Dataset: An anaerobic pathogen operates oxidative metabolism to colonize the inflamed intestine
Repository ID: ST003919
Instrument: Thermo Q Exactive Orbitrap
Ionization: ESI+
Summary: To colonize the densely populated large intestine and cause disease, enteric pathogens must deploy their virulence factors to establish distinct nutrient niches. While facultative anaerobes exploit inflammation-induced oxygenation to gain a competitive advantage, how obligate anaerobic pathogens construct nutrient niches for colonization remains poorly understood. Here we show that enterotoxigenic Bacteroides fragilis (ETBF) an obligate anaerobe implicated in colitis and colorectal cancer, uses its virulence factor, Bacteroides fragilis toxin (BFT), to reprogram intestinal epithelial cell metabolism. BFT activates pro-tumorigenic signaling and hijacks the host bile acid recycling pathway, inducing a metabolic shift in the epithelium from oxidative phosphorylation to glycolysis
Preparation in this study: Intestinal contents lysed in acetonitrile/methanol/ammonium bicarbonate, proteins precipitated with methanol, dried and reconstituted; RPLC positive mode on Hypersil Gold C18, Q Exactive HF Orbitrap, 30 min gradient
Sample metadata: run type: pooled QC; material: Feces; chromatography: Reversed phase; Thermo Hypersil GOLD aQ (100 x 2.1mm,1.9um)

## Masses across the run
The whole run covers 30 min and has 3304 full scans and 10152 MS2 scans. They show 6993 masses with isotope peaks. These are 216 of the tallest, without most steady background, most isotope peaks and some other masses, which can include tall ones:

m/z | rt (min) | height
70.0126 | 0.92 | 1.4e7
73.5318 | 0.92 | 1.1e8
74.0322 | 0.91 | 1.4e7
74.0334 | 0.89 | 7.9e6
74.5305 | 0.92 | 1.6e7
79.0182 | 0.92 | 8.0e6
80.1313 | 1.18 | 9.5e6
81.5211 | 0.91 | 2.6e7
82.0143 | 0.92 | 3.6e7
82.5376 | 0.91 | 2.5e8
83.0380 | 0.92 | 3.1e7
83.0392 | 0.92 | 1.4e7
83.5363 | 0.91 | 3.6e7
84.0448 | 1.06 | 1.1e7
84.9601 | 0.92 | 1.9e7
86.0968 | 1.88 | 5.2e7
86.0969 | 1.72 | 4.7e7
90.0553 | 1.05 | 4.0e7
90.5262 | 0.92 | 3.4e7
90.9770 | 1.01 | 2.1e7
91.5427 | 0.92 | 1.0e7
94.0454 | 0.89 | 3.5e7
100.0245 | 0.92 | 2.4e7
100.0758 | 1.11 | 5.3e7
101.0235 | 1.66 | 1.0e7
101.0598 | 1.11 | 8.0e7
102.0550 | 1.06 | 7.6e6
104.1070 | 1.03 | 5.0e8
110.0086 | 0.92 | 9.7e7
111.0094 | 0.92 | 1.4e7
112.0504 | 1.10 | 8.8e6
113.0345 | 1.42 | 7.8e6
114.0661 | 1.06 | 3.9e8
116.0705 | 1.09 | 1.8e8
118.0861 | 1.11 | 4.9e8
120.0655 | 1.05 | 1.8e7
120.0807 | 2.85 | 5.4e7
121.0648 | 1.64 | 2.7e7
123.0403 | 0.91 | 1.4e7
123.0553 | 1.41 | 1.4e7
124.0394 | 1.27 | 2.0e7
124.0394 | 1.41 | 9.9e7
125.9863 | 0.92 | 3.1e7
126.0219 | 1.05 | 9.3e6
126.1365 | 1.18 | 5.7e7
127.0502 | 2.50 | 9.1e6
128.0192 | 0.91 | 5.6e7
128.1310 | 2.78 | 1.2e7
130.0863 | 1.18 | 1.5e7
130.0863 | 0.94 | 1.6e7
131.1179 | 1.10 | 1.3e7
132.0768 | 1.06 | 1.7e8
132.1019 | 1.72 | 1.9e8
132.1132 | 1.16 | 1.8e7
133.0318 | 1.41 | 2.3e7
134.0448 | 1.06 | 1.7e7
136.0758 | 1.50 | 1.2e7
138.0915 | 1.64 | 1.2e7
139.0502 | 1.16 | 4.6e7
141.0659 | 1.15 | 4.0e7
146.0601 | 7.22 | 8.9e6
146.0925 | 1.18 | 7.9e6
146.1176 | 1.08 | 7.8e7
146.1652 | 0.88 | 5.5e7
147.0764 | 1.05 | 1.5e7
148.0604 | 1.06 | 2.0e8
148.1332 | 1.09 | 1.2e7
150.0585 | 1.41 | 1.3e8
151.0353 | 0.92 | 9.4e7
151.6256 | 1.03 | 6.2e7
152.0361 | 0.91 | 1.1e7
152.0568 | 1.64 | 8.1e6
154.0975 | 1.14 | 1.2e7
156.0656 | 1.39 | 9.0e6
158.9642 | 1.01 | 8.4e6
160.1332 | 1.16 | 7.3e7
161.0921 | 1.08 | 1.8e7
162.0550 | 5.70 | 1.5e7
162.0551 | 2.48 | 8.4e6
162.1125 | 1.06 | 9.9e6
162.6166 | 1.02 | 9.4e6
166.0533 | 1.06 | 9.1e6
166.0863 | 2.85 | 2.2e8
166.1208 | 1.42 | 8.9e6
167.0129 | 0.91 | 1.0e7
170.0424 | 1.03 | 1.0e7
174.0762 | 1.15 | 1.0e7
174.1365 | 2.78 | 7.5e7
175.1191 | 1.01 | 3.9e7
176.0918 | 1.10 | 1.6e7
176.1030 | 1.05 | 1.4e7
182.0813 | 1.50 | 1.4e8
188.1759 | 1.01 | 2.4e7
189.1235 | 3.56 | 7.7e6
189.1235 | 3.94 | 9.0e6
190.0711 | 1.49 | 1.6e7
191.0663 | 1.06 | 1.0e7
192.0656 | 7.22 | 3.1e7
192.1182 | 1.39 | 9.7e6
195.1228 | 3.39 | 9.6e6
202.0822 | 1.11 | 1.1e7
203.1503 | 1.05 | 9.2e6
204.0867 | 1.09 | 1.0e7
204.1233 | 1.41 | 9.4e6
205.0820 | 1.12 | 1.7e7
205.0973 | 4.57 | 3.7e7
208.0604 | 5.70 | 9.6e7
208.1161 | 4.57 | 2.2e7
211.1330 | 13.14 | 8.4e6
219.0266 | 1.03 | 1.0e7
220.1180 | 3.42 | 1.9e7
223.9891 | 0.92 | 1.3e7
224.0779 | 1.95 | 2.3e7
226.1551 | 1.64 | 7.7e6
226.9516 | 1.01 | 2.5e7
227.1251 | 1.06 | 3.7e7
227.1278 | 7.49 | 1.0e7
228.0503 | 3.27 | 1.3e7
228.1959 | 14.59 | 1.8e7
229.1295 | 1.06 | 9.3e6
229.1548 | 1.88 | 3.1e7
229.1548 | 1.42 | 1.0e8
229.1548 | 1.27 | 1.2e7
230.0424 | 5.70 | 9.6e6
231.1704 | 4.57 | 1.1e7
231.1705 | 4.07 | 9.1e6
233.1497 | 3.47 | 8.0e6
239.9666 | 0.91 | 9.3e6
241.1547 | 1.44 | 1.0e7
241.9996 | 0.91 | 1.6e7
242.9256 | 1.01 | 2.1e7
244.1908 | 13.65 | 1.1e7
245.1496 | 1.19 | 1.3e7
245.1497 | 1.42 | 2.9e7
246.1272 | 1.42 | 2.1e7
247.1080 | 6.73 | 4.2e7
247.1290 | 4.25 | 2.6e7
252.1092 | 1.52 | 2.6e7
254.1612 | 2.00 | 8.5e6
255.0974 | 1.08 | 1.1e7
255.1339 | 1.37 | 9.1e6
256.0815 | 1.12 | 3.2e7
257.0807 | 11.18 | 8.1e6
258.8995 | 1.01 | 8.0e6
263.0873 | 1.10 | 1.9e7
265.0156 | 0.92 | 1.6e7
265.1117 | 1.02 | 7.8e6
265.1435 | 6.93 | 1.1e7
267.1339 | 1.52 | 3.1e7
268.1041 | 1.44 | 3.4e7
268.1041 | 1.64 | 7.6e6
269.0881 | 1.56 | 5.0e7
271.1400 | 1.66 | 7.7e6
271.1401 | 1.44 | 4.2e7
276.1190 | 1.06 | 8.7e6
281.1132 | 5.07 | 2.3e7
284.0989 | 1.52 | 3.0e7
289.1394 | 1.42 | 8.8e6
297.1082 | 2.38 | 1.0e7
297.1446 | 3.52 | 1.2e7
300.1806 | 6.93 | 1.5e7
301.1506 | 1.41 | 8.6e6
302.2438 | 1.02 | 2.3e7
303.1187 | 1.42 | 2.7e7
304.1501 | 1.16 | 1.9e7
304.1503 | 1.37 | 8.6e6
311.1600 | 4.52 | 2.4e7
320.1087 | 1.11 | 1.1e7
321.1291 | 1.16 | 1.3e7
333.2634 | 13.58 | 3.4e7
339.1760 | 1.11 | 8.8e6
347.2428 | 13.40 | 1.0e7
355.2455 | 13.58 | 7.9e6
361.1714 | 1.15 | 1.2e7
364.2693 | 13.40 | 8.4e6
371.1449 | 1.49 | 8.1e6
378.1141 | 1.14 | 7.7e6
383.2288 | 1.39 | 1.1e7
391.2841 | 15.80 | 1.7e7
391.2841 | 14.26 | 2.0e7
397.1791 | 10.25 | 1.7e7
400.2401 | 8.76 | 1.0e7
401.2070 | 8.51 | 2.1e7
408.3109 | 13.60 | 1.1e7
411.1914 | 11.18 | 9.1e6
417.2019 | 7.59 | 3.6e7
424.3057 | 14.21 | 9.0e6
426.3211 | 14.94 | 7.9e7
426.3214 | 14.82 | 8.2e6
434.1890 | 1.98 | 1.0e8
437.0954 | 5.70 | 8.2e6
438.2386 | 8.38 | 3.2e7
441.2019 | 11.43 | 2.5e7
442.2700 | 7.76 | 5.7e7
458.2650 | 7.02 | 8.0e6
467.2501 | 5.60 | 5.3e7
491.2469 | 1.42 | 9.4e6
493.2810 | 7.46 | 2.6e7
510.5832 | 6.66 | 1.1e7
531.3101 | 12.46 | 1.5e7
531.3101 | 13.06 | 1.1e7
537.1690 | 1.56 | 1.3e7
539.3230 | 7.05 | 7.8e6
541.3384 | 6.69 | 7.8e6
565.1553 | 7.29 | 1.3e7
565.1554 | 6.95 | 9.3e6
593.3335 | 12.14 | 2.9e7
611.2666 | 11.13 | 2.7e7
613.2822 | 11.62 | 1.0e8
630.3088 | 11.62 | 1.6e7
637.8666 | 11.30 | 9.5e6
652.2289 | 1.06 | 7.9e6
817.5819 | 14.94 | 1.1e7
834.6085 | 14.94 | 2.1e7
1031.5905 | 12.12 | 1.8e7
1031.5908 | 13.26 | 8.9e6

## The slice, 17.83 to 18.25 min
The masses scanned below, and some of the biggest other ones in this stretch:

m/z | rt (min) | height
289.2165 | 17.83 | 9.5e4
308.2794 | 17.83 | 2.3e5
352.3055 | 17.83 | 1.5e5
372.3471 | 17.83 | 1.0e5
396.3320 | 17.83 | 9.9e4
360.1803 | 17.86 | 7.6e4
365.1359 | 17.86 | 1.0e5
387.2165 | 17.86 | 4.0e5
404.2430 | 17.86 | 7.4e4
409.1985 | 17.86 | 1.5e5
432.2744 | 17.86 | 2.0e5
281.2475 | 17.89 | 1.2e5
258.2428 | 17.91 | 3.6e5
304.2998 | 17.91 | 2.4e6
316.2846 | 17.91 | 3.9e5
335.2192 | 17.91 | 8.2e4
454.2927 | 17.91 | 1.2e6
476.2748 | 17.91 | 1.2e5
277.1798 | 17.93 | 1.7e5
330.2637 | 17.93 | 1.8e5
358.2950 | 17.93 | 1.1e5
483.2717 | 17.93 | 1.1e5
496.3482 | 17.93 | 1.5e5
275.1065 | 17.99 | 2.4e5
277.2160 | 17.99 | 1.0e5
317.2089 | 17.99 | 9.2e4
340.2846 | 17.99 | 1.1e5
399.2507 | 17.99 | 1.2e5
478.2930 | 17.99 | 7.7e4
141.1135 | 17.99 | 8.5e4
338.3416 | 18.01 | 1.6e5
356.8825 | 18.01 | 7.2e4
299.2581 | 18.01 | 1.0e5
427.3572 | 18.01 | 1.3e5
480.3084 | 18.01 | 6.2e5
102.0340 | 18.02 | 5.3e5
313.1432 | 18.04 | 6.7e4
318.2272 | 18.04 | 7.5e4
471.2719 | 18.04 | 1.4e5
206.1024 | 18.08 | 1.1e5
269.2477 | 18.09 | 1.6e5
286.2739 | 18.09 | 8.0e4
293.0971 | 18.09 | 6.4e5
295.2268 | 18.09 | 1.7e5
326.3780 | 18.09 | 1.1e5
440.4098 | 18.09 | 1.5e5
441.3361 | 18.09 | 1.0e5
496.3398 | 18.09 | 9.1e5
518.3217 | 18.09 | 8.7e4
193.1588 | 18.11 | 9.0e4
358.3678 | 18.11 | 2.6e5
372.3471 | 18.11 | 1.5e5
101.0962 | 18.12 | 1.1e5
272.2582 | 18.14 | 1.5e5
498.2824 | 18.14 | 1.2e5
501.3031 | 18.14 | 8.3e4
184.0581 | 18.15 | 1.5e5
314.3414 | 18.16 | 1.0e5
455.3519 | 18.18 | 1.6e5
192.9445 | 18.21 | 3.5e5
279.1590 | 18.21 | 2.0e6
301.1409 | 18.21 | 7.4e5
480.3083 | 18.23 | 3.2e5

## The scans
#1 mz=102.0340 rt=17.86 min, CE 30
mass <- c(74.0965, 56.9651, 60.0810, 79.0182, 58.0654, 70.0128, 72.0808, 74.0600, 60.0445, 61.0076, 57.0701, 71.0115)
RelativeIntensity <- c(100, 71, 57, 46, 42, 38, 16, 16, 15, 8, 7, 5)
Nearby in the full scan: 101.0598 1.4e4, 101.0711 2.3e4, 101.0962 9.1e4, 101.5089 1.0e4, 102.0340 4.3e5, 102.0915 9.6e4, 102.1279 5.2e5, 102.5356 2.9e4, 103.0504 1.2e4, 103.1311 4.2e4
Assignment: No annotation. The spectrum may be mixed.

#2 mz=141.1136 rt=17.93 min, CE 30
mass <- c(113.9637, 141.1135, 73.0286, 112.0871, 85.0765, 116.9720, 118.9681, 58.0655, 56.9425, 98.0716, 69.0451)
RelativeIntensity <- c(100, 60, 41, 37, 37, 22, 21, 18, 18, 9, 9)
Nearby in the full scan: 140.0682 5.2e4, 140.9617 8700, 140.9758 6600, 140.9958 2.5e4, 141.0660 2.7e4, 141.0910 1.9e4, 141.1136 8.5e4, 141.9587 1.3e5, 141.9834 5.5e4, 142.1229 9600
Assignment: Ion formula C6H13N4+; adduct and structure open. Much of the strong signal is not assigned to this ion. The spectrum may be mixed.

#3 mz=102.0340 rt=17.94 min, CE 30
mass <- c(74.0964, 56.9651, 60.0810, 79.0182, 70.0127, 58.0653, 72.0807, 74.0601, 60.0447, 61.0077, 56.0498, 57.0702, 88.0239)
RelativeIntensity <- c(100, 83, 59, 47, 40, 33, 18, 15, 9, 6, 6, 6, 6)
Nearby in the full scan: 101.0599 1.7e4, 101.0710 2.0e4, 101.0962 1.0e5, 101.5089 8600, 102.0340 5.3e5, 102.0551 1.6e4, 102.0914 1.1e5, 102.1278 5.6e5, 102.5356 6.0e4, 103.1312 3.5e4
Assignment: Not annotated. The spectrum may be mixed.

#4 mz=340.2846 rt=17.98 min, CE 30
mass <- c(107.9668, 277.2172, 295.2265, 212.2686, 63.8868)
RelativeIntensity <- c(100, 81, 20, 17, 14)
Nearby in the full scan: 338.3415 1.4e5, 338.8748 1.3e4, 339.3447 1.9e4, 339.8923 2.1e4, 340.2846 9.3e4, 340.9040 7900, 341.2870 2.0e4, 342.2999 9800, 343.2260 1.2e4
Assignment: Best ion formula, uncertain: C20H38NO3+.

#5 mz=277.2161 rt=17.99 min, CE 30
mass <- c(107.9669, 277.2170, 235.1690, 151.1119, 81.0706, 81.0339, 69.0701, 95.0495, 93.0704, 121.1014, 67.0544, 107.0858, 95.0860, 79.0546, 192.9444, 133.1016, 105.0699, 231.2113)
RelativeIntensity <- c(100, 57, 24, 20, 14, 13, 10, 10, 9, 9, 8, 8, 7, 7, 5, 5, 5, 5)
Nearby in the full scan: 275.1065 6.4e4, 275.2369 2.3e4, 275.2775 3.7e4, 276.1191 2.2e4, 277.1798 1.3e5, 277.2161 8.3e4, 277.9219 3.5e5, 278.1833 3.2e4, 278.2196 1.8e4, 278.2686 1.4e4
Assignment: Ion formula C18H29O2+; adduct and structure open. The spectrum may be mixed.

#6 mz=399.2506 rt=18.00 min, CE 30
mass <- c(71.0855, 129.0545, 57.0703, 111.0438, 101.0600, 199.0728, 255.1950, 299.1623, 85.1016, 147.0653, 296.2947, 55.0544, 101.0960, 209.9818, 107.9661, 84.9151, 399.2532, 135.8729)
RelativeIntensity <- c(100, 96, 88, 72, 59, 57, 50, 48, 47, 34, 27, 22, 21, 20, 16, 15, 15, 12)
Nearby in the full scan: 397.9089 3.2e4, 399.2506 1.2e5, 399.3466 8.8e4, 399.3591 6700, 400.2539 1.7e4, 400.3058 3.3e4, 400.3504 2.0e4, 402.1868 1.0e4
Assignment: [M+H]+ of C18H39O7P: Tri(butoxyethyl)phosphate, CCCCOCCOP(=O)(OCCOCCCC)OCCOCCCC. (p = 0.91). Likely class: Organic phosphoric acids and derivatives. This scan alone may not settle the call.
Ranked candidates for C18H39O7P [M+H]+:
Tri(butoxyethyl)phosphate, CCCCOCCOP(=O)(OCCOCCCC)OCCOCCCC 91%
not listed 9%
Peak assignments:
m/z 399.2532 precursor
m/z 299.1623 C12H28O6P+ (*OP(=O)(OCCOCCCC)OCCOCCCC)
m/z 255.1950 C15H27O3+
m/z 199.0728 C6H16O5P+
m/z 147.0653 C6H11O4+
m/z 129.0545 C6H9O3+
m/z 111.0438 C6H7O2+
m/z 101.0960 C6H13O+ (*CCOCCCC)
m/z 101.0600 C5H9O2+
m/z 85.1016 C6H13+
m/z 71.0855 C5H11+
m/z 57.0703 C4H9+ (*CCCC)
m/z 55.0544 C4H7+

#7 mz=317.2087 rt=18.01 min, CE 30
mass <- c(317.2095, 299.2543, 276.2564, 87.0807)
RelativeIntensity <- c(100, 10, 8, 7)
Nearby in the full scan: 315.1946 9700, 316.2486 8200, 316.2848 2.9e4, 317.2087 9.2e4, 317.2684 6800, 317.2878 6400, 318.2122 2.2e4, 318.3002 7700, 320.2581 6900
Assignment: Ion formula C18H30NaO3+; adduct and structure open. This ion alone may not settle the call.

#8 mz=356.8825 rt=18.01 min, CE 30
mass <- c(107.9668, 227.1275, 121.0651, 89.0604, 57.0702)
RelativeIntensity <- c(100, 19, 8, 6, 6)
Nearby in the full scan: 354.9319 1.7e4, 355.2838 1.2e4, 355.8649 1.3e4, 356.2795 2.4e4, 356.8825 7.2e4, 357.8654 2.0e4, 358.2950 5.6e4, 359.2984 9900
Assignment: By mass alone: 121.0651 C8H9O+, 57.0702 C4H9+.

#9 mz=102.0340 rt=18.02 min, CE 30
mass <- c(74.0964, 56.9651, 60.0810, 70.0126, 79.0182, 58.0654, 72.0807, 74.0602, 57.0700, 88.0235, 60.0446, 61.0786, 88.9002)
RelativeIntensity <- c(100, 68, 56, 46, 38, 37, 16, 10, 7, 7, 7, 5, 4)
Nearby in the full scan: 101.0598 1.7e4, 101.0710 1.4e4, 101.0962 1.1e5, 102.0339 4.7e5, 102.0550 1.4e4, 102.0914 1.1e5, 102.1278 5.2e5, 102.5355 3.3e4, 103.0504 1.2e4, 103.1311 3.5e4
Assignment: Not annotated. The spectrum may be mixed.

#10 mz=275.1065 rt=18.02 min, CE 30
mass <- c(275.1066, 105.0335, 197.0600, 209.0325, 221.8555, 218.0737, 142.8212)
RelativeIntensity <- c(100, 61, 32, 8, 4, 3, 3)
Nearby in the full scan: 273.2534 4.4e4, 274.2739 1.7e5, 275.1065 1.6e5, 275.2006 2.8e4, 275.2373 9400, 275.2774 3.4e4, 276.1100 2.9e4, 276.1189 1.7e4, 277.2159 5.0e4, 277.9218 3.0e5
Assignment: Best ion formula, uncertain: C19H15O2+. (p = 0.74).
Ranked candidates for C19H14O2 [M+H]+:
[4-(4-hydroxyphenyl)phenyl]-phenylmethanone, O=C(c1ccccc1)c1ccc(-c2ccc(O)cc2)cc1 27%
9-phenylxanthen-9-ol, OC1(c2ccccc2)c2ccccc2Oc2ccccc21 7%
O=C(c1ccccc1)c1ccc(-c2ccccc2)c(O)c1 (in silico) 4%
not listed 62%
Peak assignments:
m/z 275.1066 precursor
m/z 197.0600 C13H9O2+
m/z 105.0335 C7H5O+

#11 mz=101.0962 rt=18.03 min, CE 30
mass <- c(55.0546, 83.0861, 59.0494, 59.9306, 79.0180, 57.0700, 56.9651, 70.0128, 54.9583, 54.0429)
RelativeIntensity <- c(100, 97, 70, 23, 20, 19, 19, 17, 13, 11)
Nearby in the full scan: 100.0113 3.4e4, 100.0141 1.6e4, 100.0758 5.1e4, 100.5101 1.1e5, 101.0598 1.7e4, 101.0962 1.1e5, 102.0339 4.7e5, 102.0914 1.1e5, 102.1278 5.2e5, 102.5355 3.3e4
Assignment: Ion C6H13O+, likely [M+H]+ of C6H12O; structure open. (p = 0.89) The spectrum may be mixed.
Ranked candidates for C6H12O [M+H]+:
Methyl isobutyl ketone, CC(=O)CC(C)C 34%
3-Hexen-1-ol, CCC=CCCO 3%
Ethyl isopropyl ketone, CCC(=O)C(C)C 3%
not listed 60%
Peak assignments:
m/z 83.0861 C6H11+
m/z 59.0494 C3H7O+
m/z 57.0700 C4H9+
m/z 55.0546 C4H7+

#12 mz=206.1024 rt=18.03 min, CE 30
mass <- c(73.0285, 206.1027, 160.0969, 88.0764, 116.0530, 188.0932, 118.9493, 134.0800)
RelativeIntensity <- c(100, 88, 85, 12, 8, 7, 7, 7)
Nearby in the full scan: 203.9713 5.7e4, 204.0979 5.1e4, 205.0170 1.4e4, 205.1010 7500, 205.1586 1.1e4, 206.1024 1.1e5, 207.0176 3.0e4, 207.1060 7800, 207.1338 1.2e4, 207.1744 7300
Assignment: Ion C8H16NO5+, likely [M+H]+ of C8H15NO5; structure open. (p = 0.88). Likely class: Carboxylic acids and derivatives.
Ranked candidates for C8H15NO5 [M+H]+:
O=COCCN(CCO)CCOC=O (in silico) 12%
not listed 88%
Peak assignments:
m/z 206.1027 precursor
m/z 160.0969 C7H14NO3+
m/z 88.0764 C4H10NO+
m/z 73.0285 C3H5O2+

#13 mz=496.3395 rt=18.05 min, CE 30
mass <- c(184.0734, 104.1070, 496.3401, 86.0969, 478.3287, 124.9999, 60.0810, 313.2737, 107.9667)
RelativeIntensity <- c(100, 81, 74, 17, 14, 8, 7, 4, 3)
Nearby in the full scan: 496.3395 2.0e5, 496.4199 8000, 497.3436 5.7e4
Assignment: [M+H]+ of LPC 16:0, C24H50NO7P (rule-based lipid annotation).
Peak assignments:
m/z 496.3401 precursor
m/z 478.3287 C24H49NO6P+
m/z 313.2737 C19H37O3+
m/z 184.0734 C5H15NO4P+
m/z 124.9999 C2H6O4P+
m/z 104.1070 C5H14NO+
m/z 86.0969 C5H12N+
m/z 60.0810 C3H10N+

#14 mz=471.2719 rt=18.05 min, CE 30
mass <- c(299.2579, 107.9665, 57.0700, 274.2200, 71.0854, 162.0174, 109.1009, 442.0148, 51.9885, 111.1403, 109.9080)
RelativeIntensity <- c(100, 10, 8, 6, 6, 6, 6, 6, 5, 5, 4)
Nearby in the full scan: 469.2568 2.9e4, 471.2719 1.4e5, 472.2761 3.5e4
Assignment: Probably LPG 15:0, C21H43O9P, as [M+H]+. (p = 0.77).
Peak assignments:
m/z 299.2579 C18H35O3+
m/z 109.1009 C8H13+
m/z 71.0854 C5H11+
m/z 57.0700 C4H9+

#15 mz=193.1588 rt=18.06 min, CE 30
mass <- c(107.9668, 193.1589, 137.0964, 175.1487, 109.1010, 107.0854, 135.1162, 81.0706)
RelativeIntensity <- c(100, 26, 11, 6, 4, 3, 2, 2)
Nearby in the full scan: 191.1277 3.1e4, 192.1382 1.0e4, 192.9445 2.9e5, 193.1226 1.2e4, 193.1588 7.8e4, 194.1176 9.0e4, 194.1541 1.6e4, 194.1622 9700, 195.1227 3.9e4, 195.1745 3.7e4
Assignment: Ion C13H21O+, likely [M+H]+ of C13H20O; structure open. Much of the strong signal is not assigned to this ion. The spectrum may be mixed.

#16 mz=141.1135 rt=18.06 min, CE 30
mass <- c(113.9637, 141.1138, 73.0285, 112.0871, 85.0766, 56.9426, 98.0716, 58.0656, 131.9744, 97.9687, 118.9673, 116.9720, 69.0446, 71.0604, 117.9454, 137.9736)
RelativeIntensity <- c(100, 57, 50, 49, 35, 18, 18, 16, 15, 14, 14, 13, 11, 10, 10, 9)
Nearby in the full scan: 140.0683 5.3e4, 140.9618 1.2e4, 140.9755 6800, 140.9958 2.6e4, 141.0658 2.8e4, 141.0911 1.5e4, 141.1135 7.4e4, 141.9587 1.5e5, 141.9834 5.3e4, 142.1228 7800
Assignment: Ion formula C6H13N4+; adduct and structure open. Much of the strong signal is not assigned to this ion. The spectrum may be mixed.

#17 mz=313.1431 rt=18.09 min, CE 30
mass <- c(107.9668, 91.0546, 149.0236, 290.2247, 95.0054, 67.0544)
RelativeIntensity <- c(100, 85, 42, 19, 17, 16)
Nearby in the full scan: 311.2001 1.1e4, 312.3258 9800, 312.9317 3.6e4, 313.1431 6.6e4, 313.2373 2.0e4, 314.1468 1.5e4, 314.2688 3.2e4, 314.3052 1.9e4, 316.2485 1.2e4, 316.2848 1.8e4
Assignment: Best ion formula, uncertain: C19H21O4+. (p = 0.88). Likely class: Benzene and substituted derivatives.
Peak assignments:
m/z 149.0236 C8H5O3+
m/z 91.0546 C7H7+
m/z 67.0544 C5H7+

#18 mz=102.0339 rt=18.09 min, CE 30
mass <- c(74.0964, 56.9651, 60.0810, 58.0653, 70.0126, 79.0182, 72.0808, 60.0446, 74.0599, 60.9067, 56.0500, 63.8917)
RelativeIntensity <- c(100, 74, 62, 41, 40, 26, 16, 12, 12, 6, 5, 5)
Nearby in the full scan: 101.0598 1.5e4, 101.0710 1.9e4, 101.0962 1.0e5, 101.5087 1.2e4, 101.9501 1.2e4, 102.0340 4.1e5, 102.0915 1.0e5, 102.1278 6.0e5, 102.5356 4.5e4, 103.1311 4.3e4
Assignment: Unassigned. The spectrum may be mixed.

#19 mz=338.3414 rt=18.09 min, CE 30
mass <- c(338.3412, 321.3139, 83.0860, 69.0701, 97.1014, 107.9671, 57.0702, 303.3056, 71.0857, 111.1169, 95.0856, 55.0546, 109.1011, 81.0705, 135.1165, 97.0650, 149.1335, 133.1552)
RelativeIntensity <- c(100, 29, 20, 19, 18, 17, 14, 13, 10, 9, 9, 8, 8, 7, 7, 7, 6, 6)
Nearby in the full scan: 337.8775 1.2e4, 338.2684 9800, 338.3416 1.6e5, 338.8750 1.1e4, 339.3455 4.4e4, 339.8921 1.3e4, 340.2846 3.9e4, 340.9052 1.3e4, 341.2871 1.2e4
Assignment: A weak lead: FA 22:1 amide, C22H43NO, [M+H]+. (p = 0.55).
Peak assignments:
m/z 338.3412 precursor
m/z 303.3056 C22H39+
m/z 149.1335 C11H17+
m/z 135.1165 C10H15+
m/z 111.1169 C8H15+
m/z 109.1011 C8H13+
m/z 97.1014 C7H13+
m/z 97.0650 C6H9O+
m/z 95.0856 C7H11+
m/z 83.0860 C6H11+
m/z 81.0705 C6H9+
m/z 71.0857 C5H11+
m/z 69.0701 C5H9+
m/z 57.0702 C4H9+
m/z 55.0546 C4H7+

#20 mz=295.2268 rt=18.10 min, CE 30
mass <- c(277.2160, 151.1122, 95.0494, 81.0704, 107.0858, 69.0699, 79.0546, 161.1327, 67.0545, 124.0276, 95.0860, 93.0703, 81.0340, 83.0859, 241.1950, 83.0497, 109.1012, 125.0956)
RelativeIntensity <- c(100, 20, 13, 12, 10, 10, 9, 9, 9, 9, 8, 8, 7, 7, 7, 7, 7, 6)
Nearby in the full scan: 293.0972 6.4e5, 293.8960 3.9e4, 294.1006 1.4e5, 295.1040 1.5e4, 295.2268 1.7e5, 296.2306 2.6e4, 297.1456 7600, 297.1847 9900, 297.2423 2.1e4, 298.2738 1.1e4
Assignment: Ion C18H31O3+, likely [M+H]+ of C18H30O3; structure open. (p = 0.95).
Peak assignments:
m/z 277.2160 C18H29O2+
m/z 241.1950 C18H25+
m/z 161.1327 C12H17+
m/z 151.1122 C10H15O+
m/z 125.0956 C8H13O+
m/z 109.1012 C8H13+
m/z 107.0858 C8H11+
m/z 95.0860 C7H11+
m/z 95.0494 C6H7O+
m/z 93.0703 C7H9+
m/z 83.0859 C6H11+
m/z 83.0497 C5H7O+
m/z 81.0704 C6H9+
m/z 81.0340 C5H5O+
m/z 79.0546 C6H7+
m/z 69.0699 C5H9+
m/z 67.0545 C5H7+

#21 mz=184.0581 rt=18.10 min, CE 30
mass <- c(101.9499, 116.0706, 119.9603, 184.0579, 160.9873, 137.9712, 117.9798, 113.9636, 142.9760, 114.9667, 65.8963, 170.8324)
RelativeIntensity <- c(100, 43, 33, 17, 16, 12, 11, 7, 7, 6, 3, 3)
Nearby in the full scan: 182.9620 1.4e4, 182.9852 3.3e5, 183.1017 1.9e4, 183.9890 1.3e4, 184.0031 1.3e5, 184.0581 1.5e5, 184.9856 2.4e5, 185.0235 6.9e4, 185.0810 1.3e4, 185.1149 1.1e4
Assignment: Likely inorganic or metal-containing ion. (p = 0.80)

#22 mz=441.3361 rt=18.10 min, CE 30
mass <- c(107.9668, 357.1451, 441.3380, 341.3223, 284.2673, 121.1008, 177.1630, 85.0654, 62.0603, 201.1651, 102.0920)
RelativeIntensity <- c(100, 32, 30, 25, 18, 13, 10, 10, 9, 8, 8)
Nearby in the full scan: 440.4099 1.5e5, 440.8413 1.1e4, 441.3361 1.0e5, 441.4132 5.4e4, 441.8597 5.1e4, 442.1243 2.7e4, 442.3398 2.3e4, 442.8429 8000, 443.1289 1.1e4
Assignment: By mass alone: 121.1008 C9H13+, 62.0603 C2H8NO+. The spectrum may be mixed.

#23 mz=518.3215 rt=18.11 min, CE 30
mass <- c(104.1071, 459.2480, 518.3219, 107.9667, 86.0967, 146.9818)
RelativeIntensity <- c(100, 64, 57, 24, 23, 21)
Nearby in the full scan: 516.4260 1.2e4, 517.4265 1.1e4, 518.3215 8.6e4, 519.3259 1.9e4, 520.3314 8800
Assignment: Elutes with scan 13, and the two masses fit one molecule, C24H50NO7P, as [M+H]+ there and [M+Na]+ here. Probably LPC 16:0, C24H50NO7P, as [M+Na]+. (p = 0.72).
Peak assignments:
m/z 518.3219 precursor
m/z 459.2480 C21H41NaO7P+
m/z 146.9818 C2H5NaO4P+
m/z 104.1071 C5H14NO+
m/z 86.0967 C5H12N+

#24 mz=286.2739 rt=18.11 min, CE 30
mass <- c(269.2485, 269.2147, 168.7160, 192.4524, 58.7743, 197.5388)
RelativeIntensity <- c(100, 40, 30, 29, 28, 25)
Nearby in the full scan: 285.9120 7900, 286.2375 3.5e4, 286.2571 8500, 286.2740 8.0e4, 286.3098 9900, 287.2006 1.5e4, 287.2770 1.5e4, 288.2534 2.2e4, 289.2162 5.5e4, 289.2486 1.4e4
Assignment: Ion formula C17H36NO2+; adduct and structure open. This ion alone may not settle the call.

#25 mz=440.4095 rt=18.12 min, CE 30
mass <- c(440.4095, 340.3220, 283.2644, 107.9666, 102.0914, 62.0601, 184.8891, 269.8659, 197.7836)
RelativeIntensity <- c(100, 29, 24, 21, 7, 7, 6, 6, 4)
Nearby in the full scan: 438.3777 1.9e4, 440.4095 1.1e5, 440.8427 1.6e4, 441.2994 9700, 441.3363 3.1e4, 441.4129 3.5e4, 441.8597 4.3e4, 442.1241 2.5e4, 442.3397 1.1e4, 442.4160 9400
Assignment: Ion C27H54NO3+, likely [M+H]+ of C27H53NO3; structure open. This scan alone may not settle the call. (p = 0.91).
Ranked candidates for C27H53NO3 [M+H]+:
CCCCCCCCCCCCCCCC(=O)OCCN1C(C)(C)CC(O)CC1(C)C (in silico) 18%
not listed 82%
Peak assignments:
m/z 440.4095 precursor
m/z 340.3220 C21H42NO2+
m/z 283.2644 C18H35O2+
m/z 102.0914 C5H12NO+
m/z 62.0601 C2H8NO+

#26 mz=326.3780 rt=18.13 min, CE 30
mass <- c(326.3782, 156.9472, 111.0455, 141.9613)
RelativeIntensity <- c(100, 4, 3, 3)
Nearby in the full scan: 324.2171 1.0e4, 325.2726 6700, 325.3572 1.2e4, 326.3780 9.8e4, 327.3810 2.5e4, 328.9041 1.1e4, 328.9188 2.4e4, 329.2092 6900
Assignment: Best ion formula, uncertain: C22H48N+.

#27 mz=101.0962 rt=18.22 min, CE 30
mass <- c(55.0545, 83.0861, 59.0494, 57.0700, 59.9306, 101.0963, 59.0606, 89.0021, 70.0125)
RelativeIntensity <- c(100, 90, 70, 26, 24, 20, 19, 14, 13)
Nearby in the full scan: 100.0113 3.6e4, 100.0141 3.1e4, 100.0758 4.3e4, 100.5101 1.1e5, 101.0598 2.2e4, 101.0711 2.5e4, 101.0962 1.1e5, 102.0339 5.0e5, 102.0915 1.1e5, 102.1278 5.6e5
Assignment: Ion C6H13O+, likely [M+H]+ of C6H12O; structure open. (p = 0.89) The spectrum may be mixed.
Ranked candidates for C6H12O [M+H]+:
Methyl isobutyl ketone, CC(=O)CC(C)C 34%
3-Hexen-1-ol, CCC=CCCO 3%
Ethyl isopropyl ketone, CCC(=O)C(C)C 3%
not listed 60%
Peak assignments:
m/z 101.0963 precursor
m/z 83.0861 C6H11+
m/z 59.0494 C3H7O+
m/z 57.0700 C4H9+
m/z 55.0545 C4H7+

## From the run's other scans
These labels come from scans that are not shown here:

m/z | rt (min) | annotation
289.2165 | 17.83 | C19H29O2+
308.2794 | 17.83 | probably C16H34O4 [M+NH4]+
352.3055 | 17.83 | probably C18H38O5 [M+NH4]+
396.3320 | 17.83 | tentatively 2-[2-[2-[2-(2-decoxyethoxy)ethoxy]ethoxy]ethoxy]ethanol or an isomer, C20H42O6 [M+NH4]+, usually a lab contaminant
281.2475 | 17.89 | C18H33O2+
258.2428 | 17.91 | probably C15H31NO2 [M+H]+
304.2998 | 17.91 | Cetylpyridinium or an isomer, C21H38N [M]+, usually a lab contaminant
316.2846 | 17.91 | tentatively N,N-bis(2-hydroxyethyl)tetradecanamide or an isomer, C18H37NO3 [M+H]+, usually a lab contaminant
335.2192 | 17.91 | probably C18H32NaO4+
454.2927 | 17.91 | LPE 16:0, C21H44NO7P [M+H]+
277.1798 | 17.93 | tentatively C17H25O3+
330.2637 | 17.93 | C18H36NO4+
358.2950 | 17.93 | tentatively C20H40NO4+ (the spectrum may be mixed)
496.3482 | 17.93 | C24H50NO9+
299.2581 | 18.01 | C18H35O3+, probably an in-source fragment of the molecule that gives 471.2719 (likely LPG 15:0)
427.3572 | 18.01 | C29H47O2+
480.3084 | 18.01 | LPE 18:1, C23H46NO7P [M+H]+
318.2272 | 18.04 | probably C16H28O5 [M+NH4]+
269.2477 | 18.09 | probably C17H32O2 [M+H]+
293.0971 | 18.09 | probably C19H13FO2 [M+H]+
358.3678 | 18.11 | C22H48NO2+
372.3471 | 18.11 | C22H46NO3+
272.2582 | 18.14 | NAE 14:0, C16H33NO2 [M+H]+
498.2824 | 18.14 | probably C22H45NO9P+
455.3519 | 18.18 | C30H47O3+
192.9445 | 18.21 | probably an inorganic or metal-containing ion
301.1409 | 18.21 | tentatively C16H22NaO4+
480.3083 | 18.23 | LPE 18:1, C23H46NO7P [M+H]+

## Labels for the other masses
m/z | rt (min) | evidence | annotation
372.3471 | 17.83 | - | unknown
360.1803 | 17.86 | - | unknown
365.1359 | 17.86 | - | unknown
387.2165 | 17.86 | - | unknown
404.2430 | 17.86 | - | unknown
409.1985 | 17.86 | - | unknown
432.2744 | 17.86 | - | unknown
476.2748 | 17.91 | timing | probably [M+Na]+ of the molecule that gives 454.2927 (LPE 16:0)
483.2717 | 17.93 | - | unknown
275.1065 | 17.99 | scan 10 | tentatively C19H15O2+
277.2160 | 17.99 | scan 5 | probably C18H29O2+ (the spectrum may be mixed)
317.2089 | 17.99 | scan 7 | probably C18H30NaO3+
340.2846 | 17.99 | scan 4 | tentatively C20H38NO3+
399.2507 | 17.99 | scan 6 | likely Tri(butoxyethyl)phosphate, C18H39O7P [M+H]+, usually a lab contaminant
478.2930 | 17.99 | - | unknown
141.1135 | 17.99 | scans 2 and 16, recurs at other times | probably C6H13N4+ (the spectrum may be mixed) (perhaps background, or a peak's tail)
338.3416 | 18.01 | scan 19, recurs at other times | tentatively FA 22:1 amide, C22H43NO [M+H]+, usually a lab contaminant (perhaps background, or a peak's tail)
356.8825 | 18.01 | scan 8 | unknown
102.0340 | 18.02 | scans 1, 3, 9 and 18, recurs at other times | unknown (perhaps background, or a peak's tail)
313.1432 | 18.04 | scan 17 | tentatively C19H21O4+
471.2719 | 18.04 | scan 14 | likely LPG 15:0, C21H43O9P [M+H]+
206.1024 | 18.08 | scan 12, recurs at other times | probably C8H15NO5 [M+H]+ (perhaps background, or a peak's tail)
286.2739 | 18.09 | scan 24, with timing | probably [M+NH4]+ of the molecule that gives 269.2477 (C17H32O2)
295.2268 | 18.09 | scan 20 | probably C18H30O3 [M+H]+
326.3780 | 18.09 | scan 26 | tentatively C22H48N+
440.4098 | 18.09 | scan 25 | probably C27H53NO3 [M+H]+
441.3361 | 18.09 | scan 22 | unknown
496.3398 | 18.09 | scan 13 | LPC 16:0, C24H50NO7P [M+H]+
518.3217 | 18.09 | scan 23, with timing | probably [M+Na]+ of the molecule that gives 496.3398 (LPC 16:0)
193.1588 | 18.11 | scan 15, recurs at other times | probably C13H20O [M+H]+ (the spectrum may be mixed) (perhaps background, or a peak's tail)
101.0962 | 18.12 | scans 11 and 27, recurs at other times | probably C6H12O [M+H]+ (the spectrum may be mixed) (perhaps background, or a peak's tail)
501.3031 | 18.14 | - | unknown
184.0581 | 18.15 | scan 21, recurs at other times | probably an inorganic or metal-containing ion (perhaps background, or a peak's tail)
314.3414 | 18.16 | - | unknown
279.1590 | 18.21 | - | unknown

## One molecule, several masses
- At 17.91 min, 2 masses probably come from one molecule, LPE 16:0 (C21H44NO7P): 454.2927 [M+H]+ and 476.2748 [M+Na]+.
- At 18.04 min, 2 masses probably come from one molecule, likely LPG 15:0 (C21H43O9P): 471.2719 [M+H]+ and 299.2581 fragment.
- At 18.09 min, 2 masses probably come from one molecule, LPC 16:0 (C24H50NO7P): 496.3398 [M+H]+ and 518.3217 [M+Na]+.
- At 18.09 min, 2 masses probably come from one molecule, C17H32O2: 269.2477 [M+H]+ and 286.2739 [M+NH4]+.